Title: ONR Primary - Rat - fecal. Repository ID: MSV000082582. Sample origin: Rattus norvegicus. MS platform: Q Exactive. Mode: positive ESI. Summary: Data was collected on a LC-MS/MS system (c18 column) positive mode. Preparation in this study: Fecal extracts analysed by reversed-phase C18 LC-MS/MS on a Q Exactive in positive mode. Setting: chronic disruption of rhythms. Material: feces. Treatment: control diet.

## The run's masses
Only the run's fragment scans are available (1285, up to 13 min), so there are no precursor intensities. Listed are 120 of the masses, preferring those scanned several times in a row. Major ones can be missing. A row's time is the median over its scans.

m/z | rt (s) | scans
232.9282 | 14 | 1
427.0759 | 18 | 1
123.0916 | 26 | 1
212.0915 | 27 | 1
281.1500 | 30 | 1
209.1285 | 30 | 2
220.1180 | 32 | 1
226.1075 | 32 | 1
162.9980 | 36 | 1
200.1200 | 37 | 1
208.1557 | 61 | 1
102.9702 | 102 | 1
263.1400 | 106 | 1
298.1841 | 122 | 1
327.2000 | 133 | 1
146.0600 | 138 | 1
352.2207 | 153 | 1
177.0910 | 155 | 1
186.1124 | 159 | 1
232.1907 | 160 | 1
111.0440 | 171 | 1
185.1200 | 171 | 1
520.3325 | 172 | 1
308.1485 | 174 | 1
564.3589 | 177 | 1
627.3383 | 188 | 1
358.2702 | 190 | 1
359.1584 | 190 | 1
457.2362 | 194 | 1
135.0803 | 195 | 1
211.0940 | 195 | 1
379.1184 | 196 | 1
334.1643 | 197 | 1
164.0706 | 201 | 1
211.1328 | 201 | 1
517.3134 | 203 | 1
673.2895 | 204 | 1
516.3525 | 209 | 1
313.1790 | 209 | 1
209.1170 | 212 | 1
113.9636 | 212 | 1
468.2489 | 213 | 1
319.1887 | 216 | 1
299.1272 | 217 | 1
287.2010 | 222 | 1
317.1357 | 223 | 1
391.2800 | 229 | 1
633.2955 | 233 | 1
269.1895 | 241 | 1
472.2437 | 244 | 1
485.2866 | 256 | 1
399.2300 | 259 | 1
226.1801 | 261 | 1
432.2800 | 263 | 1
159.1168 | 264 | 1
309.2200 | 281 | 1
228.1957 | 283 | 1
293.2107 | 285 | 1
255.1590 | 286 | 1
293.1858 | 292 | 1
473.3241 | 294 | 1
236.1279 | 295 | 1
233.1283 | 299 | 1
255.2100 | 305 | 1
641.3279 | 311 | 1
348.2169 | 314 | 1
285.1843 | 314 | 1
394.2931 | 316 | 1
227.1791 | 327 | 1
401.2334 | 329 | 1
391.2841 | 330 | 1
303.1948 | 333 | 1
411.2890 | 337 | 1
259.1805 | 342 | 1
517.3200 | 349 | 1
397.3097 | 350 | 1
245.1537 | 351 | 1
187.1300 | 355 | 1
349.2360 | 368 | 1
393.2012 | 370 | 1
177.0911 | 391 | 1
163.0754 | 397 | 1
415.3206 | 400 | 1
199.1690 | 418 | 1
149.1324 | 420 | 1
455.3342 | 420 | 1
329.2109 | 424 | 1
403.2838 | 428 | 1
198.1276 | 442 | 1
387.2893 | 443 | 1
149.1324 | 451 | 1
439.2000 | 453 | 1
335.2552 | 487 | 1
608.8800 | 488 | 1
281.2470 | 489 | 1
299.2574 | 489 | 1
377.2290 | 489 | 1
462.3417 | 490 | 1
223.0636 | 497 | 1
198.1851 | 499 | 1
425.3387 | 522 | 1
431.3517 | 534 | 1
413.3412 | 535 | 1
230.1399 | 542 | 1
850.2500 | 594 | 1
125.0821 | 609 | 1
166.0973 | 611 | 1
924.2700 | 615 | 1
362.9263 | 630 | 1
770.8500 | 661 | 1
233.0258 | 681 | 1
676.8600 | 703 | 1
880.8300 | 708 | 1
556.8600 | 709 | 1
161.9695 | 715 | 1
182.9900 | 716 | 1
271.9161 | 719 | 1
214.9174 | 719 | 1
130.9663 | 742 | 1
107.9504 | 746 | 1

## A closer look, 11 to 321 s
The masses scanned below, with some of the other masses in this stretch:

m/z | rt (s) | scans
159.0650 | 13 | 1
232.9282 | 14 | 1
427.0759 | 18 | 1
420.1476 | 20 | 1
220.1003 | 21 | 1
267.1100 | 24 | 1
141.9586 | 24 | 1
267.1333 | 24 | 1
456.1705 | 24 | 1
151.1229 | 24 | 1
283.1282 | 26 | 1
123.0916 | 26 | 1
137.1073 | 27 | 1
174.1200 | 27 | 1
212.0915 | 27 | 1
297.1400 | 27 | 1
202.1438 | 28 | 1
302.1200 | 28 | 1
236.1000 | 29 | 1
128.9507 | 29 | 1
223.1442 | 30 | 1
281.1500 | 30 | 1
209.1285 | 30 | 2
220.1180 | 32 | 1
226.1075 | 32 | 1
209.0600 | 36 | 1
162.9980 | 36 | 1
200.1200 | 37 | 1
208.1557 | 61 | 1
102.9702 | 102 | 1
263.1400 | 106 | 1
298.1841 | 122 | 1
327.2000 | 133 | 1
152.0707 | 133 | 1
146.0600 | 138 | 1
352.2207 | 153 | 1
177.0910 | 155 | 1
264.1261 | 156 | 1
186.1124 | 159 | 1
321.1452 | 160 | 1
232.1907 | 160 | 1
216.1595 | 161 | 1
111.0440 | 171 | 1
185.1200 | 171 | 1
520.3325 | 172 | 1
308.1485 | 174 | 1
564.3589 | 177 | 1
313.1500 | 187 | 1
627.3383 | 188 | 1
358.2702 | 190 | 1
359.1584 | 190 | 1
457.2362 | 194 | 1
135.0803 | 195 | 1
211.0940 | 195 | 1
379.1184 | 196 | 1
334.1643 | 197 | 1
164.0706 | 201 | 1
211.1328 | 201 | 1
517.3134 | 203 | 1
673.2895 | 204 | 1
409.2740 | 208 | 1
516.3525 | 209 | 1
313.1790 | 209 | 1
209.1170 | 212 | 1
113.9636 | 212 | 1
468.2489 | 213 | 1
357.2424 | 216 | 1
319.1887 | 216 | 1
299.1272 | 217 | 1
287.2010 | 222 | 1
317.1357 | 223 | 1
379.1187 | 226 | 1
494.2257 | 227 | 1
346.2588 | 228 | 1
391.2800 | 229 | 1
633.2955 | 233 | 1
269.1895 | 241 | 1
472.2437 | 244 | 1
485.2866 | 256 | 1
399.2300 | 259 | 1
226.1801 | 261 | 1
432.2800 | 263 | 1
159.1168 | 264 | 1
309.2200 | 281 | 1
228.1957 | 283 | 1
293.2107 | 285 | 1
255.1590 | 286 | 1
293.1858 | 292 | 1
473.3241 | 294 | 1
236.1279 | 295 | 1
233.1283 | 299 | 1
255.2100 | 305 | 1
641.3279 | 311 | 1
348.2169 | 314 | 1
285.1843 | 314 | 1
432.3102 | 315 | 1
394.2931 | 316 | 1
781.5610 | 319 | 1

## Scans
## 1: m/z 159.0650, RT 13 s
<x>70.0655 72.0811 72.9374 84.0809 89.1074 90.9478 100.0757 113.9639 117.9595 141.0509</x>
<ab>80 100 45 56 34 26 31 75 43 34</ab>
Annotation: No confident match or formula.

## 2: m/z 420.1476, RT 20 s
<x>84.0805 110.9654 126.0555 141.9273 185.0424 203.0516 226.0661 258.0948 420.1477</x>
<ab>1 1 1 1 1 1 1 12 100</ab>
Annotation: Likely formula C15H27NO11 ([M+Na]+, ion C15H27NNaO11+). Class: Organooxygen compounds.
Peak assignments: 420.1477 C15H27NNaO11+ (precursor); 258.0948 C9H17NNaO6+; 185.0424 C6H10NaO5+; 126.0555 C6H8NO2+; 84.0805 C5H10N+
Candidates for C15H27NO11 [M+Na]+, with the chance of each: COC1OC(CO)C(O)C(OC2OC(CO)C(O)C(O)C2O)C1NC(C)=O, p=0.14; beta-Galp-(1->4)-GlcpNAc-OMe, COC1OC(CO)C(OC2OC(CO)C(O)C(O)C2O)C(O)C1NC(C)=O, p=0.05; COC1OC(COC2OC(CO)C(O)C(O)C2O)C(O)C(O)C1NC(C)=O, p=0.04; COCC1OC(O)C(NC(C)=O)C(OC2OC(CO)C(O)C(O)C2O)C1O, p=0.03; something else, p=0.74

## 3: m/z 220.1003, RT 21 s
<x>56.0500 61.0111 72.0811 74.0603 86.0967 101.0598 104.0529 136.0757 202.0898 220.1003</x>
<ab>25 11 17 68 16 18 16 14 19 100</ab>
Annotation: Likely formula C9H17NO3S ([M+H]+, ion C9H18NO3S+). Class: Carboxylic acids and derivatives.
Peak assignments: 220.1003 C9H18NO3S+ (precursor); 202.0898 C9H16NO2S+ loss of H2O; 136.0757 C8H10NO+; 104.0529 C4H10NS+; 101.0598 C5H9O2+; 86.0967 C5H12N+; 74.0603 C3H8NO+; 72.0811 C4H10N+; 61.0111 C2H5S+; 56.0500 C3H6N+

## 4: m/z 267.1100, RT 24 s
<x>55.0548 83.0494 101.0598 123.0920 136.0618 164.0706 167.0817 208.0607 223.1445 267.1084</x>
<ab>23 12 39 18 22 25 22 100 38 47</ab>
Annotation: Ion formula probably C11H20KN2O3+. This ion alone may not settle the call.
Peak assignments: 267.1084 C11H20KN2O3+ (precursor); 167.0817 C8H11N2O2+; 164.0706 C9H10NO2+; 123.0920 C7H11N2+; 101.0598 C5H9O2+; 83.0494 C5H7O+; 55.0548 C4H7+

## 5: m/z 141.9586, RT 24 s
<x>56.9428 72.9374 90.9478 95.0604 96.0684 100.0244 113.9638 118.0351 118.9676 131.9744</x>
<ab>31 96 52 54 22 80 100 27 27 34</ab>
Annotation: Probably not a sample metabolite as such: iron adduct ion, FeC3H4NO2+.

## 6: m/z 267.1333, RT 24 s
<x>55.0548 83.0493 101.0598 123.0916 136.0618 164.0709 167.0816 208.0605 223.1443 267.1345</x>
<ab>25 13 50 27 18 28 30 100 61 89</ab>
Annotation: Ion formula probably C13H19N2O4+. This ion alone may not settle the call.
Peak assignments: 267.1345 C13H19N2O4+ (precursor); 223.1443 C12H19N2O2+ loss of CO2; 208.0605 C10H10NO4+ loss of C3H9N; 167.0816 C8H11N2O2+; 164.0709 C9H10NO2+; 123.0916 C7H11N2+; 101.0598 C5H9O2+; 83.0493 C5H7O+; 55.0548 C4H7+

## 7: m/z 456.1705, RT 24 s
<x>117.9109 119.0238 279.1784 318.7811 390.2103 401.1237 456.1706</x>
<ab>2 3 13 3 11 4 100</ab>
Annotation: Likely formula C17H31N5O4S2 ([M+Na]+, ion C17H31N5NaO4S2+). This ion alone may not settle the call.
Peak assignments: 456.1706 C17H31N5NaO4S2+ (precursor); 390.2103 C17H29N5NaO4+ loss of H2S2; 279.1784 C12H24N4NaO2+

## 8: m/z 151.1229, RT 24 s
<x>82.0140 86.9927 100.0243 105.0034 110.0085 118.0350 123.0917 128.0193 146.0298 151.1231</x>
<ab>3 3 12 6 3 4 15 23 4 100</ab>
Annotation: Ion formula C9H15N2+; adduct and structure open. This scan alone may not settle the call.

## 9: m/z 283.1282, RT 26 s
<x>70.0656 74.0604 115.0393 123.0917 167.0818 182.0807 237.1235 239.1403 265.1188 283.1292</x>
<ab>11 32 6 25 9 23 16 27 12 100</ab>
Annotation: Likely Thr-Tyr, CC(O)C(N)C(=O)NC(Cc1ccc(O)cc1)C(=O)O or a close isomer (C13H18N2O5, [M+H]+). Class: Carboxylic acids and derivatives.
Peak assignments: 283.1292 C13H19N2O5+ (precursor); 265.1188 C13H17N2O4+ loss of H2O; 237.1235 C12H17N2O3+ loss of CH2O2; 182.0807 C9H12NO3+; 167.0818 C8H11N2O2+; 123.0917 C7H11N2+; 115.0393 C5H7O3+; 74.0604 C3H8NO+; 70.0656 C4H8N+

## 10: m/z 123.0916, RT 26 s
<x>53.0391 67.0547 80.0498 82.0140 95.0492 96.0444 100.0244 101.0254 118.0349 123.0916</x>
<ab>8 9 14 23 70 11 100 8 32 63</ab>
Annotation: Ion formula probably C7H11N2+. This scan alone may not settle the call.

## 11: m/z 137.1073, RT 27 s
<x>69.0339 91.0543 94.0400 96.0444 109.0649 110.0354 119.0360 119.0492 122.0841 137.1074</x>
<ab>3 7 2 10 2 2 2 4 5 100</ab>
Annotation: Likely formula C8H12N2 ([M+H]+, ion C8H13N2+).

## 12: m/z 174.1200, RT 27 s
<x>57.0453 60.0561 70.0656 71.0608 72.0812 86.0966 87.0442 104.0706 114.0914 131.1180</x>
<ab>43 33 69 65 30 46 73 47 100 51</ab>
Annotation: Not annotated.

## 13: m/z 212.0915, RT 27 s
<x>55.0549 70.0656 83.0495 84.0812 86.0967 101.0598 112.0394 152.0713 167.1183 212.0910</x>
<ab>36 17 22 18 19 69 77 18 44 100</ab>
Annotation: Likely formula C10H13NO4 ([M+H]+, ion C10H14NO4+).
Peak assignments: 212.0910 C10H14NO4+ (precursor); 152.0713 C8H10NO2+ loss of C2H4O2; 112.0394 C5H6NO2+; 101.0598 C5H9O2+; 84.0812 C5H10N+; 83.0495 C5H7O+; 70.0656 C4H8N+; 55.0549 C4H7+

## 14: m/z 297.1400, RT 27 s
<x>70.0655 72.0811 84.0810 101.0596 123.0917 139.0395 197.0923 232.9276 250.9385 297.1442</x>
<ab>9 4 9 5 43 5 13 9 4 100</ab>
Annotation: Fragments with one fitting formula: 84.0810 C5H10N+, 72.0811 C4H10N+, 70.0655 C4H8N+. Often a marker: 84.0810 (lysine or pipecolate immonium), 70.0655 (proline immonium); isomers are possible.

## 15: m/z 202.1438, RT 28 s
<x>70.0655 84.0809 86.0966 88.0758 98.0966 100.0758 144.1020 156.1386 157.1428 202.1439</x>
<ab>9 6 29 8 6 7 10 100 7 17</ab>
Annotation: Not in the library, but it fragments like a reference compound (CCC(C)C(NCC(O)C(O)CO)C(=O)O) offset by -34.0055 = -H2O2. (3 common, 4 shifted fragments) So [M+H]+ of C10H19NO3. The scaffold is a hypothesis.
Peak assignments: 202.1439 C10H20NO3+ (precursor); 156.1386 C9H18NO+ loss of CH2O2; 144.1020 C7H14NO2+ loss of C3H6O; 98.0966 C6H12N+; 86.0966 C5H12N+; 70.0655 C4H8N+

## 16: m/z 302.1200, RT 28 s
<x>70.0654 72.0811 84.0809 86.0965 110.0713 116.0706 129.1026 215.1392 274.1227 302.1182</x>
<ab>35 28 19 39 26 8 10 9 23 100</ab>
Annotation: Fragments with one fitting formula: 116.0706 C5H10NO2+, 86.0965 C5H12N+, 84.0809 C5H10N+, 72.0811 C4H10N+, 70.0654 C4H8N+. Often a marker: 86.0965 (leucine or isoleucine immonium), 84.0809 (lysine or pipecolate immonium), 70.0654 (proline immonium); isomers are possible. Formula candidates: C17H20NO2S+, score 0.20.

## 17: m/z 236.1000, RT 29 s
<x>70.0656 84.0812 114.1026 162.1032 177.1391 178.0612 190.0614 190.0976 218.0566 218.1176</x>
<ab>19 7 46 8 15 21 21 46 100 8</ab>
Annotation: Fragments with one fitting formula: 114.1026 C5H12N3+, 84.0812 C5H10N+, 70.0656 C4H8N+. Often a marker: 70.0656 (proline immonium); isomers are possible.

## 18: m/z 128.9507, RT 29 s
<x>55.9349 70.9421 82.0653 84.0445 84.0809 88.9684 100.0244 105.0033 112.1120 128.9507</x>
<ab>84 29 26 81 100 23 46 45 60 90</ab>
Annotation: Probably not a sample metabolite as such: iron adduct ion, FeC2H3NO2+. This scan alone may not settle the call.

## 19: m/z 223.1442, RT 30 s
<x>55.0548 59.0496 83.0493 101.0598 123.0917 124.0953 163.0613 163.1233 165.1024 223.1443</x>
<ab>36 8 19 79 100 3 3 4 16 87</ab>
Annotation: Ion formula probably C12H19N2O2+.
Peak assignments: 223.1443 C12H19N2O2+ (precursor); 165.1024 C9H13N2O+ loss of C3H6O; 123.0917 C7H11N2+; 101.0598 C5H9O2+; 83.0493 C5H7O+; 59.0496 C3H7O+; 55.0548 C4H7+

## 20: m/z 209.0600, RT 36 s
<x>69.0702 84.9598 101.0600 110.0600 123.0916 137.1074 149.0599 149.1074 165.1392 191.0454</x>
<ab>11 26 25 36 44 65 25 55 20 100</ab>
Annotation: Fragments with one fitting formula: 101.0600 C5H9O2+, 69.0702 C5H9+.

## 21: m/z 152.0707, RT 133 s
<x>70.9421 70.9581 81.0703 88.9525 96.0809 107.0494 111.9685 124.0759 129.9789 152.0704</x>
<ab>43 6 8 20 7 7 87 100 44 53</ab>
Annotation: Ion formula C8H10NO2+; adduct and structure open. This ion alone may not settle the call. Some main peaks are unassigned, so the spectrum may be mixed.

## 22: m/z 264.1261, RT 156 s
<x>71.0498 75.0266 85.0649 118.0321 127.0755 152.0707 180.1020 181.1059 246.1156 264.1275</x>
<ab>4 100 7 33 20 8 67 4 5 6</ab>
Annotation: Likely formula C11H21NO4S ([M+H]+, ion C11H22NO4S+).
Peak assignments: 264.1275 C11H22NO4S+ (precursor); 246.1156 C11H20NO3S+ loss of H2O; 180.1020 C10H14NO2+; 152.0707 C8H10NO2+; 127.0755 C7H11O2+; 118.0321 C4H8NOS+; 85.0649 C5H9O+; 75.0266 C3H7S+; 71.0498 C4H7O+

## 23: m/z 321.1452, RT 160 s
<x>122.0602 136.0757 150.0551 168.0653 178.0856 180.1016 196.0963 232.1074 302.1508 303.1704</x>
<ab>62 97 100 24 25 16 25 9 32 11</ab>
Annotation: Ion formula probably C16H21N2O5+.
Peak assignments: 196.0963 C10H14NO3+; 180.1016 C10H14NO2+; 178.0856 C10H12NO2+; 168.0653 C8H10NO3+; 150.0551 C8H8NO2+; 136.0757 C8H10NO+; 122.0602 C7H8NO+
Candidates for C16H20N2O5 [M+H]+, with the chance of each: CC1=C(O)C(=CO)C(CO)=CN1Cc1cnc(C)c(O)c1CO, p=0.07; Cc1ncc(Cc2nc(C)c(O)c(CO)c2CO)c(CO)c1O, p=0.04; Cc1ncc(CO)c(Cc2nc(C)c(O)c(CO)c2CO)c1O, p=0.04; CC1=C(O)C(=CO)C(CO)=CN1Cc1c(CO)cnc(C)c1O, p=0.03; something else, p=0.82

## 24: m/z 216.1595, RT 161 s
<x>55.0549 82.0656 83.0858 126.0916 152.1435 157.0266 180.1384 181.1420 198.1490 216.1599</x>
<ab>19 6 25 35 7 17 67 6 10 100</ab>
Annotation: Ion formula C11H22NO3+; adduct and structure open.
Peak assignments: 216.1599 C11H22NO3+ (precursor); 198.1490 C11H20NO2+ loss of H2O; 180.1384 C11H18NO+ loss of 2 H2O; 152.1435 C10H18N+ loss of CH2O2 + H2O; 126.0916 C7H12NO+ loss of C4H10O2; 83.0858 C6H11+; 82.0656 C5H8N+; 55.0549 C4H7+

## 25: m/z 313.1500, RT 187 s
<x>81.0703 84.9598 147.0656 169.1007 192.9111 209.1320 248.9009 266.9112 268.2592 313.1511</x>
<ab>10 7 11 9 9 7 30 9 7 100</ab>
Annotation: Fragments with one fitting formula: 169.1007 C13H13+, 147.0656 C6H11O4+, 81.0703 C6H9+.

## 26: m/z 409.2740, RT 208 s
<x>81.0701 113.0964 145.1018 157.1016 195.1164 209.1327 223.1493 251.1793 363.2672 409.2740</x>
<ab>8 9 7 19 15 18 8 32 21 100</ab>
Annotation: Ion formula C27H37O3+; adduct and structure open.
Peak assignments: 409.2740 C27H37O3+ (precursor); 363.2672 C26H35O+ loss of CH2O2; 251.1793 C19H23+; 209.1327 C16H17+; 195.1164 C15H15+; 157.1016 C12H13+; 145.1018 C11H13+; 113.0964 C7H13O+; 81.0701 C6H9+

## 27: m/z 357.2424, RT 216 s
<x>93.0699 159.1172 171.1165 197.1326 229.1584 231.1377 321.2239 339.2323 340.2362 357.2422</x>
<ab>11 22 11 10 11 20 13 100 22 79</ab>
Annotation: Ion formula C23H33O3+; adduct and structure open. Class: Steroids and steroid derivatives.
Peak assignments: 357.2422 C23H33O3+ (precursor); 339.2323 C23H31O2+ loss of H2O; 231.1377 C15H19O2+; 229.1584 C16H21O+; 197.1326 C15H17+; 171.1165 C13H15+; 159.1172 C12H15+; 93.0699 C7H9+
Candidates, with the chance of each: CC(CC(=O)O)C1CCC2C3C(=O)CC4CC(O)CCC4(C)C3CC(O)C12C as [M+H-2H2O]+, p=0.22; Digitoxigenin, CC12CCC(O)CC1CCC1C2CCC2(C)C(C3=CC(=O)OC3)CCC12O as [M+H-H2O]+, p=0.08; CC(CCC(=O)O)C1CCC2C3C(O)CC4CC(O)CCC4(C)C3CC3OC312 as [M+H-2H2O]+, p=0.06; something else, p=0.64

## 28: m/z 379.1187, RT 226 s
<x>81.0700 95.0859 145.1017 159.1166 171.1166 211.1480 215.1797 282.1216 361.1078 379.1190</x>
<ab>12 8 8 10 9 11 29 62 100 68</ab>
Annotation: Mass differences fit H2O to 361.1078. Fragments with one fitting formula: 171.1166 C13H15+, 159.1166 C12H15+, 145.1017 C11H13+, 95.0859 C7H11+, 81.0700 C6H9+.

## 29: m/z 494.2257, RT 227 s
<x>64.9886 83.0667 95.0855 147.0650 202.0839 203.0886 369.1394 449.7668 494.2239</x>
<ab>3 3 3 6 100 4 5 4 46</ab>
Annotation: Ion formula probably C25H33N3NaO6+. This ion alone may not settle the call.
Peak assignments: 494.2239 C25H33N3NaO6+ (precursor); 202.0839 C10H13NNaO2+; 147.0650 C6H11O4+

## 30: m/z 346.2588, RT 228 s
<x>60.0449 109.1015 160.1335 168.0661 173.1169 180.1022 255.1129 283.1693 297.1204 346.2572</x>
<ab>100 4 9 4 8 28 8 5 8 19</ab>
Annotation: Ion formula probably C18H36NO5+. This scan alone may not settle the call.
Peak assignments: 346.2572 C18H36NO5+ (precursor); 180.1022 C10H14NO2+; 173.1169 C9H17O3+; 168.0661 C8H10NO3+; 160.1335 C8H18NO2+; 60.0449 C2H6NO+

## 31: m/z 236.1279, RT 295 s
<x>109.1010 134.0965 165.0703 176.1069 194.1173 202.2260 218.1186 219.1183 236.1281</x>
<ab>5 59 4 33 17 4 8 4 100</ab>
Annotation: Ion formula C13H18NO3+; adduct and structure open.
Peak assignments: 236.1281 C13H18NO3+ (precursor); 218.1186 C13H16NO2+ loss of H2O; 194.1173 C11H16NO2+ loss of C2H2O; 176.1069 C11H14NO+ loss of C2H4O2; 165.0703 C13H9+; 134.0965 C9H12N+; 109.1010 C8H13+

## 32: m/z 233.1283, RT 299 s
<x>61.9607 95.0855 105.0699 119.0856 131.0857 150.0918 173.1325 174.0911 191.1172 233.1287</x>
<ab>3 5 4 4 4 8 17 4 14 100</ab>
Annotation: Ion formula C13H17N2O2+; adduct and structure open.
Peak assignments: 233.1287 C13H17N2O2+ (precursor); 191.1172 C11H15N2O+ loss of C2H2O; 174.0911 C11H12NO+ loss of C2H5NO; 150.0918 C9H12NO+ loss of C4H5NO; 131.0857 C10H11+; 119.0856 C9H11+; 105.0699 C8H9+; 95.0855 C7H11+
Candidates for C13H16N2O2 [M+H]+, with the chance of each: COc1ccc2c(c1)CC(C)N(C(C)=O)N=C2, p=0.06; CC(=O)N1CCC2CC(=O)C(C#N)=CC2(C)C1, p=0.05; N-[2-(5-Methoxy-3H-indol-3-yl)ethyl]acetamide, COc1ccc2c(c1)C(CCNC(C)=O)C=N2, p=0.04; something else, p=0.85

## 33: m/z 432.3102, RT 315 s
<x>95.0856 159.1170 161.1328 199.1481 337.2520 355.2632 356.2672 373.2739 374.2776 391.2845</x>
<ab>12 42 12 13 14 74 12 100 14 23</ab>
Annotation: Ion formula C26H42NO4+; adduct and structure open. This ion alone may not settle the call.
Peak assignments: 391.2845 C24H39O4+ loss of C2H3N; 373.2739 C24H37O3+ loss of C2H5NO; 355.2632 C24H35O2+ loss of C2H7NO2; 337.2520 C24H33O+; 199.1481 C15H19+; 161.1328 C12H17+; 159.1170 C12H15+; 95.0856 C7H11+

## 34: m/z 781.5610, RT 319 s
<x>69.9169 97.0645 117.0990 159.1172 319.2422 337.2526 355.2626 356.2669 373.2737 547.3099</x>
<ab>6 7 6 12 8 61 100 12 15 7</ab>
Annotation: Ion formula C48H77O8+; adduct and structure open. Class: Steroids and steroid derivatives.
Peak assignments: 373.2737 C24H37O3+; 355.2626 C24H35O2+; 337.2526 C24H33O+; 319.2422 C24H31+; 159.1172 C12H15+; 97.0645 C6H9O+

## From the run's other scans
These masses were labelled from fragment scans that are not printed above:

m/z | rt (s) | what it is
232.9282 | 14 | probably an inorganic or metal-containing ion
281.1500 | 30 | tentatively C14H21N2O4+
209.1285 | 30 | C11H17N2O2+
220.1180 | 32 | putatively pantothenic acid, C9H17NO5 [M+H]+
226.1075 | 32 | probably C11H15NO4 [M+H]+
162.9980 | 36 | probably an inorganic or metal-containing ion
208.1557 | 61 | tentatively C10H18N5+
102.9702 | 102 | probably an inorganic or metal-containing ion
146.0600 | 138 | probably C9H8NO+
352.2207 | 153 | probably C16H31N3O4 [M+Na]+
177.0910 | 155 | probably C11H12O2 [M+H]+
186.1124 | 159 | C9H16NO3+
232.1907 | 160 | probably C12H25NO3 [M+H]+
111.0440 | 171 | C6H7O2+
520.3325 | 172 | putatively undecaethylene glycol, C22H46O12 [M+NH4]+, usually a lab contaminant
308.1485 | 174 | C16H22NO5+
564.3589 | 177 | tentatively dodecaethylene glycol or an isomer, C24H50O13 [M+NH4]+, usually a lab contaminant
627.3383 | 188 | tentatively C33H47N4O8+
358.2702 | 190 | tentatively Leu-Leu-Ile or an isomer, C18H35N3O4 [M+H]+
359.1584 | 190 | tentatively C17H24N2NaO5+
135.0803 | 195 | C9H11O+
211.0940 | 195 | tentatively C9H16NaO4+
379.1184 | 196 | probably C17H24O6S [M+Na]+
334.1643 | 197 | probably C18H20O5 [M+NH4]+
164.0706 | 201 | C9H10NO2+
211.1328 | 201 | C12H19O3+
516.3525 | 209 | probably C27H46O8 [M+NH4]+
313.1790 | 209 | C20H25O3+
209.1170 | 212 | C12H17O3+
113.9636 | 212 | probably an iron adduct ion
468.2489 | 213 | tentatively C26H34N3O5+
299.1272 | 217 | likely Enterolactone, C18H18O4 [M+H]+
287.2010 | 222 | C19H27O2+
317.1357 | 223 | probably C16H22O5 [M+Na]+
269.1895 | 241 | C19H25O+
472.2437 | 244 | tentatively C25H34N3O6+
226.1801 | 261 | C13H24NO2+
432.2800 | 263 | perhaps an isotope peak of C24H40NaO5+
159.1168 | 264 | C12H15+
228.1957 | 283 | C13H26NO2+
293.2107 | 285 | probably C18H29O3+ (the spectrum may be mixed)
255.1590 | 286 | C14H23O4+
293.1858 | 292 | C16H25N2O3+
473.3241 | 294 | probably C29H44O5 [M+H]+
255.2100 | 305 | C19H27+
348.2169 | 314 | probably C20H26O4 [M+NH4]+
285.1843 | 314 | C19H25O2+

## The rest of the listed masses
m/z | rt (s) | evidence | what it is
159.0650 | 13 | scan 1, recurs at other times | unlabelled (perhaps background, or a peak's tail)
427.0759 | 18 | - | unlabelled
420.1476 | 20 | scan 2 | probably C15H27NO11 [M+Na]+
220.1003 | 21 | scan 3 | probably C9H17NO3S [M+H]+
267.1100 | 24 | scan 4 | tentatively C11H20KN2O3+
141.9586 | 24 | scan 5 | probably an iron adduct ion
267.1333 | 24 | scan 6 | tentatively C13H19N2O4+
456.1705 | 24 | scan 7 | probably C17H31N5O4S2 [M+Na]+
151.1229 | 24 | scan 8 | probably C9H15N2+
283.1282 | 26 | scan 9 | likely Thr-Tyr or an isomer, C13H18N2O5 [M+H]+
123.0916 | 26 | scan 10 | tentatively C7H11N2+
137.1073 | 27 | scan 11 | probably C8H12N2 [M+H]+
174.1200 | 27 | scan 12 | unlabelled
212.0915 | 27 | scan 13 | probably C10H13NO4 [M+H]+
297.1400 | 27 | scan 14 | unlabelled
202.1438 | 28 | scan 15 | probably C10H19NO3 [M+H]+
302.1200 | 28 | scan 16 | unlabelled
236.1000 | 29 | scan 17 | unlabelled
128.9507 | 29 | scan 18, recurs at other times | probably an iron adduct ion (perhaps background, or a peak's tail)
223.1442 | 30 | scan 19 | tentatively C12H19N2O2+
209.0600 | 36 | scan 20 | unlabelled
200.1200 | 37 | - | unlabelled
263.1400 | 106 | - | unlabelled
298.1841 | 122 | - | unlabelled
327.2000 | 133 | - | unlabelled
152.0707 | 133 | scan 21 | probably C8H10NO2+ (the spectrum may be mixed)
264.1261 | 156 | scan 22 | probably C11H21NO4S [M+H]+
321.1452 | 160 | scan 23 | tentatively C16H21N2O5+
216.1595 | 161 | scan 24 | C11H22NO3+
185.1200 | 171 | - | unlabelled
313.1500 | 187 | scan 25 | unlabelled
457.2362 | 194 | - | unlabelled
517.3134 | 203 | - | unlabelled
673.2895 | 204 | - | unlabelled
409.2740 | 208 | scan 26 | C27H37O3+
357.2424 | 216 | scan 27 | C23H33O3+
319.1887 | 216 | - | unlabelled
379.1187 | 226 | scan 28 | unlabelled
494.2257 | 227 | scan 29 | tentatively C25H33N3NaO6+
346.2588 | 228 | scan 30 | tentatively C18H36NO5+
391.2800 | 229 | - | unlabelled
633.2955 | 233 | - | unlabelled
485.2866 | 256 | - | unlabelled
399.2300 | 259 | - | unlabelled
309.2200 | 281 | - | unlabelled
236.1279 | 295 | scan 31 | C13H18NO3+
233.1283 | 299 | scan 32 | C13H17N2O2+
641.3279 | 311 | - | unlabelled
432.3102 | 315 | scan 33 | probably C26H42NO4+
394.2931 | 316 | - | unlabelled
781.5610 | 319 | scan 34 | C48H77O8+